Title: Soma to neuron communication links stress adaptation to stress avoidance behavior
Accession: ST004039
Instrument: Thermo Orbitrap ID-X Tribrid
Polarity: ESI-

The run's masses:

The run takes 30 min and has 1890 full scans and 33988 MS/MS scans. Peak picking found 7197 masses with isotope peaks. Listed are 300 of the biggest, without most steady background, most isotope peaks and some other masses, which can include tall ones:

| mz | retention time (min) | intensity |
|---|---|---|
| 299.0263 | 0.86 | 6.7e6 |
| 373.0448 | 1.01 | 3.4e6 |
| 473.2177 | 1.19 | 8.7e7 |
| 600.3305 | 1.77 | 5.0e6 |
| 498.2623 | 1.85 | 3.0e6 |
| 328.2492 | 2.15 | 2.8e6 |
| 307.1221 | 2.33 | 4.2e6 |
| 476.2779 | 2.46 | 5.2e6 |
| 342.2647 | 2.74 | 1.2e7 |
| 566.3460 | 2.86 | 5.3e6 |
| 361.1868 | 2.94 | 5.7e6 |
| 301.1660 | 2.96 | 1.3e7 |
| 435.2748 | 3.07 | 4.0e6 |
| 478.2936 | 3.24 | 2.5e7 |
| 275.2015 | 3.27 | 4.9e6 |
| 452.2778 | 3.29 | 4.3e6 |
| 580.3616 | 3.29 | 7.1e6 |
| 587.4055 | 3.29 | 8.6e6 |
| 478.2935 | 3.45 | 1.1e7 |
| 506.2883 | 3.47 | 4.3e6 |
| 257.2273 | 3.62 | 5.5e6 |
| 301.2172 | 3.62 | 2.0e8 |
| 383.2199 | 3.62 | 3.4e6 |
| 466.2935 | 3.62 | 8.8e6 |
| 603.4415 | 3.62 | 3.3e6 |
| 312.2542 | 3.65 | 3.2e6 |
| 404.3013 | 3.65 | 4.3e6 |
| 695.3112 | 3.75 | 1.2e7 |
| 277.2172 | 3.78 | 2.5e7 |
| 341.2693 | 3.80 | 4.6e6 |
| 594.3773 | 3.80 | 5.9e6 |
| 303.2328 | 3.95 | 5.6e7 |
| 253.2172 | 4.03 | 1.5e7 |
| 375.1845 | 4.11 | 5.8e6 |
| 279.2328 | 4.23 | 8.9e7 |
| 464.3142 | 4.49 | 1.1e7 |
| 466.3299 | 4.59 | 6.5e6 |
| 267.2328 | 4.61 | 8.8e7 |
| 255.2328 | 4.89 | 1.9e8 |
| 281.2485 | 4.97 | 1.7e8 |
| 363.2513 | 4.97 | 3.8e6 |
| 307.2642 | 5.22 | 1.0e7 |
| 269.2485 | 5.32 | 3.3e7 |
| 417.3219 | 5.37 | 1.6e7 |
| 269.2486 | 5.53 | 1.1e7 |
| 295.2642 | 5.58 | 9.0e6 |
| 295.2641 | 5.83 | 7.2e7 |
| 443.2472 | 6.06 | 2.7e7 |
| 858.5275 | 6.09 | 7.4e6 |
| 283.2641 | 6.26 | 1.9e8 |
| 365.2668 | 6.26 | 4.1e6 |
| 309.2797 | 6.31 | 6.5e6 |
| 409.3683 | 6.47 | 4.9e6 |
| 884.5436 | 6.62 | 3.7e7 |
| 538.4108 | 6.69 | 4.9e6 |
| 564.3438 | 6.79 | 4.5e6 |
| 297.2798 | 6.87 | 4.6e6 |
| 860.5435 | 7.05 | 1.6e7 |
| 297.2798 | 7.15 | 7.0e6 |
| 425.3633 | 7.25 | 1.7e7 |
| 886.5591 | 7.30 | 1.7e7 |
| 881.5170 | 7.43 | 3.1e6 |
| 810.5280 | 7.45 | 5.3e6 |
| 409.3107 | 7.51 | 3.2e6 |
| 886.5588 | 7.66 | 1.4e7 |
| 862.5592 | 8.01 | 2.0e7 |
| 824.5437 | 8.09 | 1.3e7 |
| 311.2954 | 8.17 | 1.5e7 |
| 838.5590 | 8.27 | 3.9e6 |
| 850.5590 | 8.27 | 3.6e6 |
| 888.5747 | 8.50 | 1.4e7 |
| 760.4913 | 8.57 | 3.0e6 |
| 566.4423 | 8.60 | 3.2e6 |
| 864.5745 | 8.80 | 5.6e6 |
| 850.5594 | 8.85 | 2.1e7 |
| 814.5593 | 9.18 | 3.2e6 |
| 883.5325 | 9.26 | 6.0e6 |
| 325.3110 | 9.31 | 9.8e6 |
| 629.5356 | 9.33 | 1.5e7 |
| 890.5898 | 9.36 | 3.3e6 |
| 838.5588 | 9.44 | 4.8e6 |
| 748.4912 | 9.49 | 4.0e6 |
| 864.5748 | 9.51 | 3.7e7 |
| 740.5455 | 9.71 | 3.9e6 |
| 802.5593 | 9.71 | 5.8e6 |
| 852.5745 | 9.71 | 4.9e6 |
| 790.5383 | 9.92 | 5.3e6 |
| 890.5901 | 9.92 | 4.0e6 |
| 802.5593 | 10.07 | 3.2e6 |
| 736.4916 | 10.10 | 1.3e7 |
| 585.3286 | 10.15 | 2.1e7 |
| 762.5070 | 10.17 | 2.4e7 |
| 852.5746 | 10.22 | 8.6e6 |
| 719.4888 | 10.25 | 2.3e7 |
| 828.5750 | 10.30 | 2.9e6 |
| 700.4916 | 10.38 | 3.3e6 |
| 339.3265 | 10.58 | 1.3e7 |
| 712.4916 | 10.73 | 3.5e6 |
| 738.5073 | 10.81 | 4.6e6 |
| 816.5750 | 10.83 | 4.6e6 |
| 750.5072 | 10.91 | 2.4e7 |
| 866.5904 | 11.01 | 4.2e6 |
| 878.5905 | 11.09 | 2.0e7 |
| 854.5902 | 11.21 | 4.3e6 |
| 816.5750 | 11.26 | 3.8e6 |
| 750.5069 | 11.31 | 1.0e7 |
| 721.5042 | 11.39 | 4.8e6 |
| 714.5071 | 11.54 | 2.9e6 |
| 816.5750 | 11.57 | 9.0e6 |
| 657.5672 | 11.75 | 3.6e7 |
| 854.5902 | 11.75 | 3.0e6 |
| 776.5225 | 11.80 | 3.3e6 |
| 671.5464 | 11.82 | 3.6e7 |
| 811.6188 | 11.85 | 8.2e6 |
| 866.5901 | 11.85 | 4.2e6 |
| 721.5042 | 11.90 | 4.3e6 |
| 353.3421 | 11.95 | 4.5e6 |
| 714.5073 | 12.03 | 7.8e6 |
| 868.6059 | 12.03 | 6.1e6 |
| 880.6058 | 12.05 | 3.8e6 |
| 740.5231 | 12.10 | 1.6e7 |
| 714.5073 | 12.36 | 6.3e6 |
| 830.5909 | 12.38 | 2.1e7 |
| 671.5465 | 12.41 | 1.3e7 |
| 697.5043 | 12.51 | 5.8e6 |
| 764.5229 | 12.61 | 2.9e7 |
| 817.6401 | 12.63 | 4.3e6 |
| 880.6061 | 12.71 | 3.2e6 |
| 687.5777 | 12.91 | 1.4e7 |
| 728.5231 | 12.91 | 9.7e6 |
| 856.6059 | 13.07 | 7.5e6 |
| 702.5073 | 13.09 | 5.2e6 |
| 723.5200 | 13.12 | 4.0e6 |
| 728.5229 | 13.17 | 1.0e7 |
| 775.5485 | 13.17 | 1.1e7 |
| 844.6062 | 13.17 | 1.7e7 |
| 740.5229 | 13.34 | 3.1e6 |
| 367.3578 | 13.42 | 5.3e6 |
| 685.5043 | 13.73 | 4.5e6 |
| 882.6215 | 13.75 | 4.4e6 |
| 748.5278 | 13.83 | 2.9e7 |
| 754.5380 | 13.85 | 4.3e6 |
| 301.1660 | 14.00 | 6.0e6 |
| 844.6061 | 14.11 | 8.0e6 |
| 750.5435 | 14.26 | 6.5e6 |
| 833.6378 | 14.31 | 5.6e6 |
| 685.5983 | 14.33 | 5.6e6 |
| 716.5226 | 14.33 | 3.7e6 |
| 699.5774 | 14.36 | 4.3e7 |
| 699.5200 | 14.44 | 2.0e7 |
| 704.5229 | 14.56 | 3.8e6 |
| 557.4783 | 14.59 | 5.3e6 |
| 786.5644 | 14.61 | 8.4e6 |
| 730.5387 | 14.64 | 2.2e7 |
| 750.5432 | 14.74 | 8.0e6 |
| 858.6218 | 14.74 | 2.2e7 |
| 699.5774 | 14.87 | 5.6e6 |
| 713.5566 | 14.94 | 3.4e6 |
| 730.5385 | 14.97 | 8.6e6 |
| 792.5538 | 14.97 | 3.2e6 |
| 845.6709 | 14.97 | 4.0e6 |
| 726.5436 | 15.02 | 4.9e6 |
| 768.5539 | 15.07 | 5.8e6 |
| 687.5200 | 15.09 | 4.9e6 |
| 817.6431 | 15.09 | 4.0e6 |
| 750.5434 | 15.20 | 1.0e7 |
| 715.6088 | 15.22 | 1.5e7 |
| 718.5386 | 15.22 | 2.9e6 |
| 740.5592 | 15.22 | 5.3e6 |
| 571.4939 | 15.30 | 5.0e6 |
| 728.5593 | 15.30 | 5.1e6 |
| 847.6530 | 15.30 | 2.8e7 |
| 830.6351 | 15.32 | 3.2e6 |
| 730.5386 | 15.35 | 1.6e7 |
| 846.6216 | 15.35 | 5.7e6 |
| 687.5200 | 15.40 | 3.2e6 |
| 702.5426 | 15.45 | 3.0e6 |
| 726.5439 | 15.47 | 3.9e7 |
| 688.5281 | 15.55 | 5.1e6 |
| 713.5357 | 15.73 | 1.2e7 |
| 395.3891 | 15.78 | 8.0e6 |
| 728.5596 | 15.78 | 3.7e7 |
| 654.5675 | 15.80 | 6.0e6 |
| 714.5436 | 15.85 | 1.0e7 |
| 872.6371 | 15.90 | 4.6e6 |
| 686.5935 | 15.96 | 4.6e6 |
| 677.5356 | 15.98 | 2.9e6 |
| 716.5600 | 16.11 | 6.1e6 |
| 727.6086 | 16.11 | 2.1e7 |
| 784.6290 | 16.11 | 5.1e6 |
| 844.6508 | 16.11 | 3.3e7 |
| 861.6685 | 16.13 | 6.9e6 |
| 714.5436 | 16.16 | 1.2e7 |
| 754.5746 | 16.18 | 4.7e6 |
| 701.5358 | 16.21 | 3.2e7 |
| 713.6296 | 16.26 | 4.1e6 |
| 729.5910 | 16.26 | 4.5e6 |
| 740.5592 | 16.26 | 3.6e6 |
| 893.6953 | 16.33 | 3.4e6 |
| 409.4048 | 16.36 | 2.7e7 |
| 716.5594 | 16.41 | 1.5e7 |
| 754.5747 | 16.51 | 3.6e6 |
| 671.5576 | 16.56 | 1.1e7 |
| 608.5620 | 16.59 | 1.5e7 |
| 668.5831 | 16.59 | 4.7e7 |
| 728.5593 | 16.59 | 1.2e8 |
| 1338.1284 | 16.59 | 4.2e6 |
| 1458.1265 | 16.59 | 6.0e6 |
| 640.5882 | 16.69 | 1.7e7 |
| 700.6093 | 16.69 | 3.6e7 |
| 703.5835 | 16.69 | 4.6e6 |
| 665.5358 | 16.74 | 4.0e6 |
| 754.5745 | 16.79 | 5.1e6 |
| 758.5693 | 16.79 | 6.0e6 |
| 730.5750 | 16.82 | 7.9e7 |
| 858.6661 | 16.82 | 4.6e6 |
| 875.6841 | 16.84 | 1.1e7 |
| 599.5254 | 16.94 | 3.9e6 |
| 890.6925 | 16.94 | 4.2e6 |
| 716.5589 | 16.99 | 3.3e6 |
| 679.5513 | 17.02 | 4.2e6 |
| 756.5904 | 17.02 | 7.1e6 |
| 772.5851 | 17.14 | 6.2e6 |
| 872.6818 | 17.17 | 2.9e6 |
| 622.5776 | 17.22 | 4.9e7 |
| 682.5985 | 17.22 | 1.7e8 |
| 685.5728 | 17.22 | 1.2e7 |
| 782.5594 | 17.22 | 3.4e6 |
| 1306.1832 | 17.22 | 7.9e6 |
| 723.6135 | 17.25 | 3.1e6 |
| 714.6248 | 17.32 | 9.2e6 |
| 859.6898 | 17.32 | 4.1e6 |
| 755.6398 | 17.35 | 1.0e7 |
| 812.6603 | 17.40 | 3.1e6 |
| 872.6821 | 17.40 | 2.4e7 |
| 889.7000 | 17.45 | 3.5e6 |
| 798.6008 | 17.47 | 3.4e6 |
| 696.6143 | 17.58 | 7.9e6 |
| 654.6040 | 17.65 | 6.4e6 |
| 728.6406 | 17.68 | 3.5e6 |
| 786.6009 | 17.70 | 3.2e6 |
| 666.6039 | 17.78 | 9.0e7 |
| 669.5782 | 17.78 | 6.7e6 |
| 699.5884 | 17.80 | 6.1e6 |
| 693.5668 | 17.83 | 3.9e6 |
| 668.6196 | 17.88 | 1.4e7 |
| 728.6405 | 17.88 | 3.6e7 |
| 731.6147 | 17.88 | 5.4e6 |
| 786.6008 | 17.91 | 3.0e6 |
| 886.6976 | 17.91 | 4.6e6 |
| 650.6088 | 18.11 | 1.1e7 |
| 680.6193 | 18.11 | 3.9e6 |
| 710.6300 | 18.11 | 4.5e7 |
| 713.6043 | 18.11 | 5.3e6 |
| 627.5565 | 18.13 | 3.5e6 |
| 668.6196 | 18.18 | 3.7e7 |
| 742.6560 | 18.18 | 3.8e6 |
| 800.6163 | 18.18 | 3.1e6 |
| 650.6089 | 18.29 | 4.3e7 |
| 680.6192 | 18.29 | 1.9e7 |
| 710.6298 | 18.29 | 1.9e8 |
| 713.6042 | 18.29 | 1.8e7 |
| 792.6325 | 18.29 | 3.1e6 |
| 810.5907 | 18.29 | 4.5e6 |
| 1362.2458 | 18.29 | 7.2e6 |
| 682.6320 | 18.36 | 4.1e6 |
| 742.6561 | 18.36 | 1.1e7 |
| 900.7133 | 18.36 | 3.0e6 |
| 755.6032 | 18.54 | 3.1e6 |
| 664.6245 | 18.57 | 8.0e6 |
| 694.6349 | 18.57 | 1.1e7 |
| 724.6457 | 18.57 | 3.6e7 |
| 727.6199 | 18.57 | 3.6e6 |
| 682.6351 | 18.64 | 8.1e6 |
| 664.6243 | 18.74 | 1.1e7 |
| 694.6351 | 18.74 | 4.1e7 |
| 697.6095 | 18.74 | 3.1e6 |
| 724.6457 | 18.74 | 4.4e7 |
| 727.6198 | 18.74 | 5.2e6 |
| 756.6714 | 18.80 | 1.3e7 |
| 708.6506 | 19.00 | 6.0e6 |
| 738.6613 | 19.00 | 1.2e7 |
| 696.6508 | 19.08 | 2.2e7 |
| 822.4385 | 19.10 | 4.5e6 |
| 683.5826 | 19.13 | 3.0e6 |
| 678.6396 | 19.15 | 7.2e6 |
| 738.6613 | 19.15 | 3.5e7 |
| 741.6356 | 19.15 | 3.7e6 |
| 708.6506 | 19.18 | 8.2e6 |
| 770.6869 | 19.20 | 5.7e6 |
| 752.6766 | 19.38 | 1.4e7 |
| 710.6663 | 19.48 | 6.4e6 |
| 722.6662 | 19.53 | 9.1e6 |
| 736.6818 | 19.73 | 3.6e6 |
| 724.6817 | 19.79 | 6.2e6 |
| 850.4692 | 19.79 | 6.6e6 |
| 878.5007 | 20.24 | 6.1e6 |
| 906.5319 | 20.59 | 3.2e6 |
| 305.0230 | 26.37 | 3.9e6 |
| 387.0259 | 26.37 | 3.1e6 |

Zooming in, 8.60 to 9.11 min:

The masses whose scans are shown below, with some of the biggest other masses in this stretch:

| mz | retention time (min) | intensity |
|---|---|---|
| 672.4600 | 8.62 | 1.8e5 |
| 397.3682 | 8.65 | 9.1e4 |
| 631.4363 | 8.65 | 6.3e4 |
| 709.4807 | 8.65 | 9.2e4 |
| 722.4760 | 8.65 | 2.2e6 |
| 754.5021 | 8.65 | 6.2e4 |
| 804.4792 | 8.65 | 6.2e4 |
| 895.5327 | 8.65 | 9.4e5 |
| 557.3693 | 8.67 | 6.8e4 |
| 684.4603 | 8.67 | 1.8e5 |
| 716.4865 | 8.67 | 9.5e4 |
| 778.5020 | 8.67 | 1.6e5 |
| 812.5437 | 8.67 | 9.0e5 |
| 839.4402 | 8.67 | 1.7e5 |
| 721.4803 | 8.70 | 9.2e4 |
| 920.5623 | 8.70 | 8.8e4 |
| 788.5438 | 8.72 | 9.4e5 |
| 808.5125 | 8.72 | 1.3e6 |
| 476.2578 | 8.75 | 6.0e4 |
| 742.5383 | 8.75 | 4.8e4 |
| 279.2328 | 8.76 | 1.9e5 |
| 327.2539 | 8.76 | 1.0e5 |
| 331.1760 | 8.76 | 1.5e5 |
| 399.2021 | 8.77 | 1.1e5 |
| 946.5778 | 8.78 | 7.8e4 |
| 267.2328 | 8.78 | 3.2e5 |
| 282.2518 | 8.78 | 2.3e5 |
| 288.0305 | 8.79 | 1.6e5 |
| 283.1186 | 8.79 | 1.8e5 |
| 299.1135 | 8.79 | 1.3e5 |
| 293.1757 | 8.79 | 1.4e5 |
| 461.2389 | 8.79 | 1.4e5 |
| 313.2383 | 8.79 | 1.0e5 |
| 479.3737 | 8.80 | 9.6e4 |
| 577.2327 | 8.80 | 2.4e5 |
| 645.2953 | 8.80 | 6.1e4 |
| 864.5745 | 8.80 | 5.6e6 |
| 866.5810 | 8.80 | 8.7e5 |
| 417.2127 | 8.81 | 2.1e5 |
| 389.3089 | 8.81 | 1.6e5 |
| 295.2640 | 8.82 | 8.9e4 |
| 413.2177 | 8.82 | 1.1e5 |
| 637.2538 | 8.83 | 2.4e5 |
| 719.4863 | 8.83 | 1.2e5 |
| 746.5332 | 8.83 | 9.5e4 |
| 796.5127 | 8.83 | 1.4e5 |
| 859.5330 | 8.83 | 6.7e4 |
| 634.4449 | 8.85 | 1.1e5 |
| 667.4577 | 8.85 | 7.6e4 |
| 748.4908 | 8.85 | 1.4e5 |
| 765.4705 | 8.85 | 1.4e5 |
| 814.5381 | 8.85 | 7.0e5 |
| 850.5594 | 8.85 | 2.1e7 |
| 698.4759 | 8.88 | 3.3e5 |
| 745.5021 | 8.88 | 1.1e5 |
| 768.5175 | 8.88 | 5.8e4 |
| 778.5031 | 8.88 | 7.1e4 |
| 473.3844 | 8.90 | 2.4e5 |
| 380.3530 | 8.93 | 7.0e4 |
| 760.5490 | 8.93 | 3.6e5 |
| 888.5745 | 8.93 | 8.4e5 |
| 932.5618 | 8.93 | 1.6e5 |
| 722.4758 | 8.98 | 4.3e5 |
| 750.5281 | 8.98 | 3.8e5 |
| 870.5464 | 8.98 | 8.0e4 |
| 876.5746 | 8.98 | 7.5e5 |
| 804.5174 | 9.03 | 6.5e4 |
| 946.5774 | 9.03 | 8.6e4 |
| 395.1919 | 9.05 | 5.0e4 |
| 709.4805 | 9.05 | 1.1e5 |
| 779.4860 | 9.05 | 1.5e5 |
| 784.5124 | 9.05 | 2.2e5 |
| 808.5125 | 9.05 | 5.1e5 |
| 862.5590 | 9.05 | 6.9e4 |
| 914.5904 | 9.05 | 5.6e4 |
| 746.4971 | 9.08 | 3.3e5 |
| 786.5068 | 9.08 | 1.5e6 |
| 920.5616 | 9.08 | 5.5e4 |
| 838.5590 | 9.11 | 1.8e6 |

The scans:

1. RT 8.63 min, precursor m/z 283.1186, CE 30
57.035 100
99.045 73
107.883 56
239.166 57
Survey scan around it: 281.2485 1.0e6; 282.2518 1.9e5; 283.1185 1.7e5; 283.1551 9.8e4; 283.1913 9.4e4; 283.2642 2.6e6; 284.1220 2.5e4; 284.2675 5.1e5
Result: The ion is C14H19O6-. Confidence 0.92.
Peak assignments: 57.035 C3H5O-; 99.045 C5H7O2-

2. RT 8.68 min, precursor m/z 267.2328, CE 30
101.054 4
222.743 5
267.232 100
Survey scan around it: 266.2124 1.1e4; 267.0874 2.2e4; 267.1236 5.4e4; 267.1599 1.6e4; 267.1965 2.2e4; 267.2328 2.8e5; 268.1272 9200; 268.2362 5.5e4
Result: The ion is C17H31O2-. A better scan would help confirm this.

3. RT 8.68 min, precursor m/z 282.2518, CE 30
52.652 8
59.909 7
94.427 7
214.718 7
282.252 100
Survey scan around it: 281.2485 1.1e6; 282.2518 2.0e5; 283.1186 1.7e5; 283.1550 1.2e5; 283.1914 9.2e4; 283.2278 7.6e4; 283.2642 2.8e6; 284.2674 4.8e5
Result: Tentative composition C18H33O2-. What was isolated is the M+1 isotope of that ion.

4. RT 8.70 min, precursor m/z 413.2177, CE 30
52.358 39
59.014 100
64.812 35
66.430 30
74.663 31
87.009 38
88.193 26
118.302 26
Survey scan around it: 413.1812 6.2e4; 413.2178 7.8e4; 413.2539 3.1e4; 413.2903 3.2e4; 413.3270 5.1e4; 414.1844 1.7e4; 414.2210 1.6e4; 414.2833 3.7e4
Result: Tentative composition C21H33O8-. Much of the strong signal is not assigned to this ion. The spectrum may be mixed.

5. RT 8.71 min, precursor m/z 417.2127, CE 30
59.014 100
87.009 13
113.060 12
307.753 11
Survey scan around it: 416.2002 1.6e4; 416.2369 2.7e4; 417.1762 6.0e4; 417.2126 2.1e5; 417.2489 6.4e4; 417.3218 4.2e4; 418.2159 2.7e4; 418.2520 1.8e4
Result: The ion is C20H33O9-. Confidence 0.97.
Peak assignments: 59.014 C2H3O2-; 87.009 C3H3O3-; 113.060 C6H9O2-

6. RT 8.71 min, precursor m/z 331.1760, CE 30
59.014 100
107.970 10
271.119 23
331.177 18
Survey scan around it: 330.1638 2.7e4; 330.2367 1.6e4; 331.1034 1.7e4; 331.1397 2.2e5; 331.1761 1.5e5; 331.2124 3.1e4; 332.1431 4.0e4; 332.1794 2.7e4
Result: The ion is C16H27O7-. Confidence 0.92.
Peak assignments: 59.014 C2H3O2-; 271.119 C13H19O6- (loss of C3H8O); 331.177 C16H27O7- precursor

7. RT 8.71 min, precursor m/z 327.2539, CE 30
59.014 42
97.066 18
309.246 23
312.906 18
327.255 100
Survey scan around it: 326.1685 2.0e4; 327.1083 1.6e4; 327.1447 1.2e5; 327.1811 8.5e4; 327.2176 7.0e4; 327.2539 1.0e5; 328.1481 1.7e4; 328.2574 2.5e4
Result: The ion is C19H35O4-. Confidence 0.98.
Peak assignments: 59.014 C2H3O2-; 97.066 C6H9O-; 327.255 C19H35O4- precursor

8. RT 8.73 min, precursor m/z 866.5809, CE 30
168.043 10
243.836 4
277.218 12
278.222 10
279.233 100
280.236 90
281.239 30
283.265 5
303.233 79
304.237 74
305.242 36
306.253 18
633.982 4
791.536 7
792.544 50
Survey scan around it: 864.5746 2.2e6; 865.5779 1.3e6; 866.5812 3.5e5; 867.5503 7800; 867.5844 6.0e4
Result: Tentative composition C48H83NO10P-. What was isolated is the M+2 isotope of that ion.

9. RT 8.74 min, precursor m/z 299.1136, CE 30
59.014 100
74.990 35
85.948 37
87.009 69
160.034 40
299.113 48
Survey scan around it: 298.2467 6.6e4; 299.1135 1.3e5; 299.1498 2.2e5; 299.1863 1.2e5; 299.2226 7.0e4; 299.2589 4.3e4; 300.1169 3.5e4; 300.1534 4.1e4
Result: Tentative composition C14H19O7-. A better scan would help confirm this. Confidence 0.88. The spectrum may be mixed.
Peak assignments: 59.014 C2H3O2-; 87.009 C3H3O3-; 299.113 C14H19O7- precursor

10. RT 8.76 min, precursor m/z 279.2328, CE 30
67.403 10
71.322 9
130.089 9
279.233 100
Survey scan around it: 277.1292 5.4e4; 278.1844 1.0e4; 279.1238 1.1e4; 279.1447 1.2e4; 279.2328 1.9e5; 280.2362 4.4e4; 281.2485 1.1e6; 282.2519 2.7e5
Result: The ion is C18H31O2-. May be an in-source fragment.

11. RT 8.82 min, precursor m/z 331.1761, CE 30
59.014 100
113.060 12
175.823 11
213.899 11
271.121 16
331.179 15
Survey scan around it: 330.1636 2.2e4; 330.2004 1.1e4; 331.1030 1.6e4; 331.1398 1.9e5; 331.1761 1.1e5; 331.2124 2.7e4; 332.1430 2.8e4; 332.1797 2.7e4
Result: The ion is C16H27O7-. A better scan would help confirm this. Confidence 0.96. The spectrum may be mixed.
Peak assignments: 59.014 C2H3O2-; 113.060 C6H9O2-; 331.179 C16H27O7- precursor

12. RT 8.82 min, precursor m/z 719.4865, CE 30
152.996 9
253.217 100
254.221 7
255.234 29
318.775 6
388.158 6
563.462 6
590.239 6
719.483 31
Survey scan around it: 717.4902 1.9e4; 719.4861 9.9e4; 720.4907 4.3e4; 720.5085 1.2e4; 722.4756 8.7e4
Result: phosphatidylglycerol (or its isomer BMP); PG 16:0_16:1; C38H73O10P; [M-H]-.
Peak assignments: 152.996 C3H6O5P-; 253.217 C16H29O2-; 719.483 C38H72O10P- precursor

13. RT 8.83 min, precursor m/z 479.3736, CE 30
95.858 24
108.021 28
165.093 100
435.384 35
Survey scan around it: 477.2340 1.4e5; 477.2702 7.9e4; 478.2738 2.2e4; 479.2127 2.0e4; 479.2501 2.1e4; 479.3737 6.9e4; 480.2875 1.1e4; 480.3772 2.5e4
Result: Ion C29H51O5-, likely [M-H]- of C29H52O5; structure open. Confidence 0.98.
Peak assignments: 108.021 C6H4O2-•; 165.093 C10H13O2-; 435.384 C28H51O3- (loss of CO2)

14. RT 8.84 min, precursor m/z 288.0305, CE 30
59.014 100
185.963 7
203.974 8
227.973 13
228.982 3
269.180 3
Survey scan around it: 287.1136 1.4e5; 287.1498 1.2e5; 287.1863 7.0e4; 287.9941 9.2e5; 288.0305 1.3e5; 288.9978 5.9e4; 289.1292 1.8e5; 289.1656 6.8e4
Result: Formula candidates: C11H12Cl2N3O2- 0.65. Top candidate: [M-H]- of C11H13Cl2N3O2. Assuming C11H12Cl2N3O2-: assigned product ions: 227.973 C8H4Cl2N3O-, 203.974 C6H4Cl2N3O-, 185.963 C6H2Cl2N3-, 59.014 C2H3O2-. The spectrum may be mixed.

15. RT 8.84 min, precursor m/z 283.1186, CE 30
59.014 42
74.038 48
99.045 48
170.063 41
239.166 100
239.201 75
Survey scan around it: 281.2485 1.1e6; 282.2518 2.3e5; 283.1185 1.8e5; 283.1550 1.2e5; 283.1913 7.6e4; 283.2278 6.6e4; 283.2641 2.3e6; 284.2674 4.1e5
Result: Tentative composition C14H19O6-. A better scan would help confirm this. The spectrum may be mixed.

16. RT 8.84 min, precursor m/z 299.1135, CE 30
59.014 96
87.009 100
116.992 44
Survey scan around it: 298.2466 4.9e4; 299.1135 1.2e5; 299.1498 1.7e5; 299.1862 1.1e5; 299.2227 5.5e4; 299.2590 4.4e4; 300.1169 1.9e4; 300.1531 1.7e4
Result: Tentative composition C14H19O7-. Confidence 0.90. The spectrum may be mixed.
Peak assignments: 59.014 C2H3O2-; 87.009 C3H3O3-

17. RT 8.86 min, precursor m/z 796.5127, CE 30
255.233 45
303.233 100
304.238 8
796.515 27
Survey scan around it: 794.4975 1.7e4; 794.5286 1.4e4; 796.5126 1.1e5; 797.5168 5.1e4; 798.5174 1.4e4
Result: Tentative composition C43H75NO10P-. Confidence 0.65.
Peak assignments: 255.233 C16H31O2-; 303.233 C20H31O2-; 796.515 C43H75NO10P- precursor

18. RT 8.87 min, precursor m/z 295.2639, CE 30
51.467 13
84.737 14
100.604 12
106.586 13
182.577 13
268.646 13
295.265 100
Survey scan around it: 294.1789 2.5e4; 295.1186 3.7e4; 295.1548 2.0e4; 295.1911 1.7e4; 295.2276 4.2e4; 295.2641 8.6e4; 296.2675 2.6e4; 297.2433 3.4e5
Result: Tentative composition C19H35O2-. A better scan would help confirm this. The spectrum may be mixed.

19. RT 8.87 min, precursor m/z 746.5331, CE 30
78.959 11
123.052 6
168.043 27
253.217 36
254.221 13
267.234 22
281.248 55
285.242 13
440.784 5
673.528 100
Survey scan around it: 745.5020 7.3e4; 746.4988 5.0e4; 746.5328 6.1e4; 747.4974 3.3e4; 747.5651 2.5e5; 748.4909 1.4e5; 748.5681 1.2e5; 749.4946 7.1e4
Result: Tentative composition C40H77NO9P-. Confidence 0.65.
Peak assignments: 78.959 O3P-; 168.043 C4H11NO4P-; 253.217 C16H29O2-; 267.234 C17H31O2-; 281.248 C18H33O2-

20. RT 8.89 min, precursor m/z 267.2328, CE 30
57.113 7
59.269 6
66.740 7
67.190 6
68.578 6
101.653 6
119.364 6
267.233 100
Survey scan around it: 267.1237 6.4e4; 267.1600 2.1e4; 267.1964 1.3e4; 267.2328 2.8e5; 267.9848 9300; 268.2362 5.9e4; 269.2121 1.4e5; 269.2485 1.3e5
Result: Tentative composition C17H31O2-. A better scan would help confirm this.

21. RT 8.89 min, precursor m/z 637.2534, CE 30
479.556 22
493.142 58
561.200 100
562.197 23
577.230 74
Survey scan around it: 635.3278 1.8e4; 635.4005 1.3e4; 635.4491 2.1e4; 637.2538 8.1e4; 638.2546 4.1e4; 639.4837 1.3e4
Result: Precursor ion composition C30H34FN8O7-; no structure assigned.
Peak assignments: 561.200 C27H26FN8O5- (loss of C3H8O2); 562.197 C28H27FN6O6-•; 577.230 C28H31N7O7-•

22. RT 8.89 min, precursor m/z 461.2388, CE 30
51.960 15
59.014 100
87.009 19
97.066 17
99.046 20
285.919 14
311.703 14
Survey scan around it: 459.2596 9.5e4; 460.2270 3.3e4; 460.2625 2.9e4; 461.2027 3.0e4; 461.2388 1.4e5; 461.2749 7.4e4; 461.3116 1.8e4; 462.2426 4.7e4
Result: The ion is C22H37O10-. Confidence 0.96.
Peak assignments: 59.014 C2H3O2-; 87.009 C3H3O3-; 97.066 C6H9O-; 99.046 C5H7O2-

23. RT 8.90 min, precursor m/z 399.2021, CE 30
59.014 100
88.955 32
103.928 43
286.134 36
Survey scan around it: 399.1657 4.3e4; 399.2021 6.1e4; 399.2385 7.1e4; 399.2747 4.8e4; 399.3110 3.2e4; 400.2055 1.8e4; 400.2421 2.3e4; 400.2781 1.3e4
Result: Tentative composition C20H31O8-. Much of the strong signal is not assigned to this ion. The spectrum may be mixed.

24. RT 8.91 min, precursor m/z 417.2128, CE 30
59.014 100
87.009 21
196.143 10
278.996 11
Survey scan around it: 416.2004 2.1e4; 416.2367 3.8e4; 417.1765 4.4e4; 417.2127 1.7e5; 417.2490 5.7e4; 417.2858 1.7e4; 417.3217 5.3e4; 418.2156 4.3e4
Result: The ion is C20H33O9-. A better scan would help confirm this. Confidence 0.96.
Peak assignments: 59.014 C2H3O2-; 87.009 C3H3O3-

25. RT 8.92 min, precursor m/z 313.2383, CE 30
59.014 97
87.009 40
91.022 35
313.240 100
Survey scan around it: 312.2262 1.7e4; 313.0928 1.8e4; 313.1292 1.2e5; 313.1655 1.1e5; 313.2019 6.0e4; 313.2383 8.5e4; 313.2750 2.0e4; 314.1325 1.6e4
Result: Tentative composition C18H33O4-. Confidence 0.57. The spectrum may be mixed.
Peak assignments: 59.014 C2H3O2-; 87.009 C3H3O3-; 313.240 C18H33O4- precursor

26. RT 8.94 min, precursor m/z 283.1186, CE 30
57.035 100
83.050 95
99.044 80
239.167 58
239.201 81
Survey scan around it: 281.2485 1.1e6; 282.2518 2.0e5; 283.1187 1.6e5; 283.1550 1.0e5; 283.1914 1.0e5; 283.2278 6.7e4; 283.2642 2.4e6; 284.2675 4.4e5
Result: The ion is C14H19O6-. A better scan would help confirm this. Confidence 0.96. The spectrum may be mixed.
Peak assignments: 57.035 C3H5O-; 83.050 C5H7O-; 99.044 C5H7O2-

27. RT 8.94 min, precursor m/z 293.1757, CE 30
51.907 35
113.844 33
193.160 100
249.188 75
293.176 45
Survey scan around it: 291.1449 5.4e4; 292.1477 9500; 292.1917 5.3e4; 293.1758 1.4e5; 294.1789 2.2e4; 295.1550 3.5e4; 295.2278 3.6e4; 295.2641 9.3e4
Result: Ion C17H25O4-, likely [M-H]- of C17H26O4; structure open.

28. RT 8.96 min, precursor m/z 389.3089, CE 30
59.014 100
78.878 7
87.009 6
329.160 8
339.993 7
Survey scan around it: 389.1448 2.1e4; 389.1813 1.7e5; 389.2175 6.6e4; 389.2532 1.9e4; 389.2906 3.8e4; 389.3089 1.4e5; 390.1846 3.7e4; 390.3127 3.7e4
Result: Formula candidates: C22H45O3S- 0.22. The spectrum may be mixed.

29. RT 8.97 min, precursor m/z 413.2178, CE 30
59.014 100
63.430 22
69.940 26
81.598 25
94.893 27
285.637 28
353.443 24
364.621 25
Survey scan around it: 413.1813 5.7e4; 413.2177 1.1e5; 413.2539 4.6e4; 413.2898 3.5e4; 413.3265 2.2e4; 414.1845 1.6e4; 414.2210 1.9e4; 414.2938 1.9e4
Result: Tentative composition C21H33O8-. A better scan would help confirm this. Much of the strong signal is not assigned to this ion. The spectrum may be mixed.

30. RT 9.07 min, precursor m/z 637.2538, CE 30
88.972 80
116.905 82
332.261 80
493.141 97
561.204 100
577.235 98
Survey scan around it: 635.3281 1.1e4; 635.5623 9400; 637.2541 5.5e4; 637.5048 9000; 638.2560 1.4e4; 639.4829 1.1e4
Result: Formula only (level 4): ion C35H39F2N2O5S-; adduct uncertain.
Peak assignments: 493.141 C27H23F2N2O3S-; 561.204 C32H31F2N2O3S- (loss of C3H8O2); 577.235 C33H35F2N2O3S- (loss of C2H4O2)

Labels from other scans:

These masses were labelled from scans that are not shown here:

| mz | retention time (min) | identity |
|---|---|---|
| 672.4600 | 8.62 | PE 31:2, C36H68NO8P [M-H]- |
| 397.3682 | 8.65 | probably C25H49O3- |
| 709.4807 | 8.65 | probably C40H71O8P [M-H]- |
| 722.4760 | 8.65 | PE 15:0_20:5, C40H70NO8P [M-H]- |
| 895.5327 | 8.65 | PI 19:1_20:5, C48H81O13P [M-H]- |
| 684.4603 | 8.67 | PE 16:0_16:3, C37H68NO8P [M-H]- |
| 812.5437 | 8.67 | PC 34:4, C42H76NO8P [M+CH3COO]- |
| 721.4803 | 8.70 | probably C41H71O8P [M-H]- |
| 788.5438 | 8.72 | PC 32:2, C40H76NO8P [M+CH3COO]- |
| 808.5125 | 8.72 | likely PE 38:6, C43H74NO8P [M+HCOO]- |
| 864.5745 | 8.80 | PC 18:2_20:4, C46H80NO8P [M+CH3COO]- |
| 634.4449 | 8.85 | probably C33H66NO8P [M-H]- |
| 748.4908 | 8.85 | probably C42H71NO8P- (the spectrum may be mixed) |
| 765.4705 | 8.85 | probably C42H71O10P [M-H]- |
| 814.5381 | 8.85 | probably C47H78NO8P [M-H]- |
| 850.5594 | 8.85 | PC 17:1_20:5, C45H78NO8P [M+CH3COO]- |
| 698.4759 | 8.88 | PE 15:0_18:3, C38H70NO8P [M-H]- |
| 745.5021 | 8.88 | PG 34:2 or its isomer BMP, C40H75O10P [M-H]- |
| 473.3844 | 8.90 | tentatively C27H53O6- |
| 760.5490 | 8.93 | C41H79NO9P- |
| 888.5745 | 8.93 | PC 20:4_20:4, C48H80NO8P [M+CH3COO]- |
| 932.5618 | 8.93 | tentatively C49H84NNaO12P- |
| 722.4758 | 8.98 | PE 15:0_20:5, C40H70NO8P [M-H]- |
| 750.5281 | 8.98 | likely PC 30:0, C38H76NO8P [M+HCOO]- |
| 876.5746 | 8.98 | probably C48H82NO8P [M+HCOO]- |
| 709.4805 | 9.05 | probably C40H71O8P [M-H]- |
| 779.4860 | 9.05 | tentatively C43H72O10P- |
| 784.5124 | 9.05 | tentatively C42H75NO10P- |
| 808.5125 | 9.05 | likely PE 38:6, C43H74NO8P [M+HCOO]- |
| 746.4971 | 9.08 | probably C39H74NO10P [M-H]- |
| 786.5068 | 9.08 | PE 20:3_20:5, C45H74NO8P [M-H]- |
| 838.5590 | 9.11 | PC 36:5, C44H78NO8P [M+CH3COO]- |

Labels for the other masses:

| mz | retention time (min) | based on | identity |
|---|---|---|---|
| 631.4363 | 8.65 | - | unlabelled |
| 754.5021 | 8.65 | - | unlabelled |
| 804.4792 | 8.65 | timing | probably [M-H+CH3COONa]- of the molecule that gives 722.4760 (PE 15:0_20:5) |
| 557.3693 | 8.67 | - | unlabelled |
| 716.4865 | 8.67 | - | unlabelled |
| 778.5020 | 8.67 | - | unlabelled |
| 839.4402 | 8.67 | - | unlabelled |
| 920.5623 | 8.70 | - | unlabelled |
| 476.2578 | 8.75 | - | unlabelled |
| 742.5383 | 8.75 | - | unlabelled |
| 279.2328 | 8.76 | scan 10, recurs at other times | probably C18H31O2- (perhaps background, or a peak's tail) |
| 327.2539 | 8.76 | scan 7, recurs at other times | C19H35O4- (perhaps background, or a peak's tail) |
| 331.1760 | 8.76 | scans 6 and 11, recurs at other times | C16H27O7- (perhaps background, or a peak's tail) |
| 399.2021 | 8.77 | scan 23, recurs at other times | tentatively C20H31O8- (the spectrum may be mixed) (perhaps background, or a peak's tail) |
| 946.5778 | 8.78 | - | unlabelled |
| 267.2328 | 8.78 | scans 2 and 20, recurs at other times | probably C17H31O2- (perhaps background, or a peak's tail) |
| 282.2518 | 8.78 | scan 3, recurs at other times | perhaps an isotope peak of C18H33O2- (perhaps background, or a peak's tail) |
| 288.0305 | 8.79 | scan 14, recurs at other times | unlabelled (perhaps background, or a peak's tail) |
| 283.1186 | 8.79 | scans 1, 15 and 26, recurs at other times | C14H19O6- (perhaps background, or a peak's tail) |
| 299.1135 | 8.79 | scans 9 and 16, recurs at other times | tentatively C14H19O7- (the spectrum may be mixed) (perhaps background, or a peak's tail) |
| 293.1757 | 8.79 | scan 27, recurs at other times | probably C17H26O4 [M-H]- (perhaps background, or a peak's tail) |
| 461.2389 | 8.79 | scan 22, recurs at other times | C22H37O10- (perhaps background, or a peak's tail) |
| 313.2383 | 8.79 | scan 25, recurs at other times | tentatively C18H33O4- (the spectrum may be mixed) (perhaps background, or a peak's tail) |
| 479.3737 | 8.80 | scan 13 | probably C29H52O5 [M-H]- |
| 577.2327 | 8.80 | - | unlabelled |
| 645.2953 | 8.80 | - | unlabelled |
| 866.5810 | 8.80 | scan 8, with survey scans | probably an isotope peak of 864.5745 |
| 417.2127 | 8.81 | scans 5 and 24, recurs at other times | C20H33O9- (perhaps background, or a peak's tail) |
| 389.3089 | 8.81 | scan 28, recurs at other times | unlabelled (perhaps background, or a peak's tail) |
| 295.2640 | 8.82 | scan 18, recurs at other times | tentatively C19H35O2- (the spectrum may be mixed) (perhaps background, or a peak's tail) |
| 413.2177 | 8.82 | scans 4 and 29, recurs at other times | tentatively C21H33O8- (the spectrum may be mixed) (perhaps background, or a peak's tail) |
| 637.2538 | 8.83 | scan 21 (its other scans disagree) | C30H34FN8O7- |
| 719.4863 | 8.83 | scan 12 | PG 16:0_16:1 or its isomer BMP, C38H73O10P [M-H]- |
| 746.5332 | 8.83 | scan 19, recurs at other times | tentatively C40H77NO9P- (perhaps background, or a peak's tail) |
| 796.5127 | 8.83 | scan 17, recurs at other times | tentatively C43H75NO10P- (perhaps background, or a peak's tail) |
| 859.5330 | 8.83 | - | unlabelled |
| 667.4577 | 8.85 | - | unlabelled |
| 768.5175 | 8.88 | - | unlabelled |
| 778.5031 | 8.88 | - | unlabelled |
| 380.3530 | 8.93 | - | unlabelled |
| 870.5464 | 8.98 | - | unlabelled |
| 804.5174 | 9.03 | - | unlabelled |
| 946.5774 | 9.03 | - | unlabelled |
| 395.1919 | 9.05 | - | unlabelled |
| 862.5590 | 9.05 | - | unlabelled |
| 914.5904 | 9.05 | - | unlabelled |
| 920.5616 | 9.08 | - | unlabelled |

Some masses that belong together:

- At 8.65 min, 2 masses probably come from one molecule, PE 15:0_20:5 (C40H70NO8P): 722.4760 [M-H]- and 804.4792 [M-H+CH3COONa]-.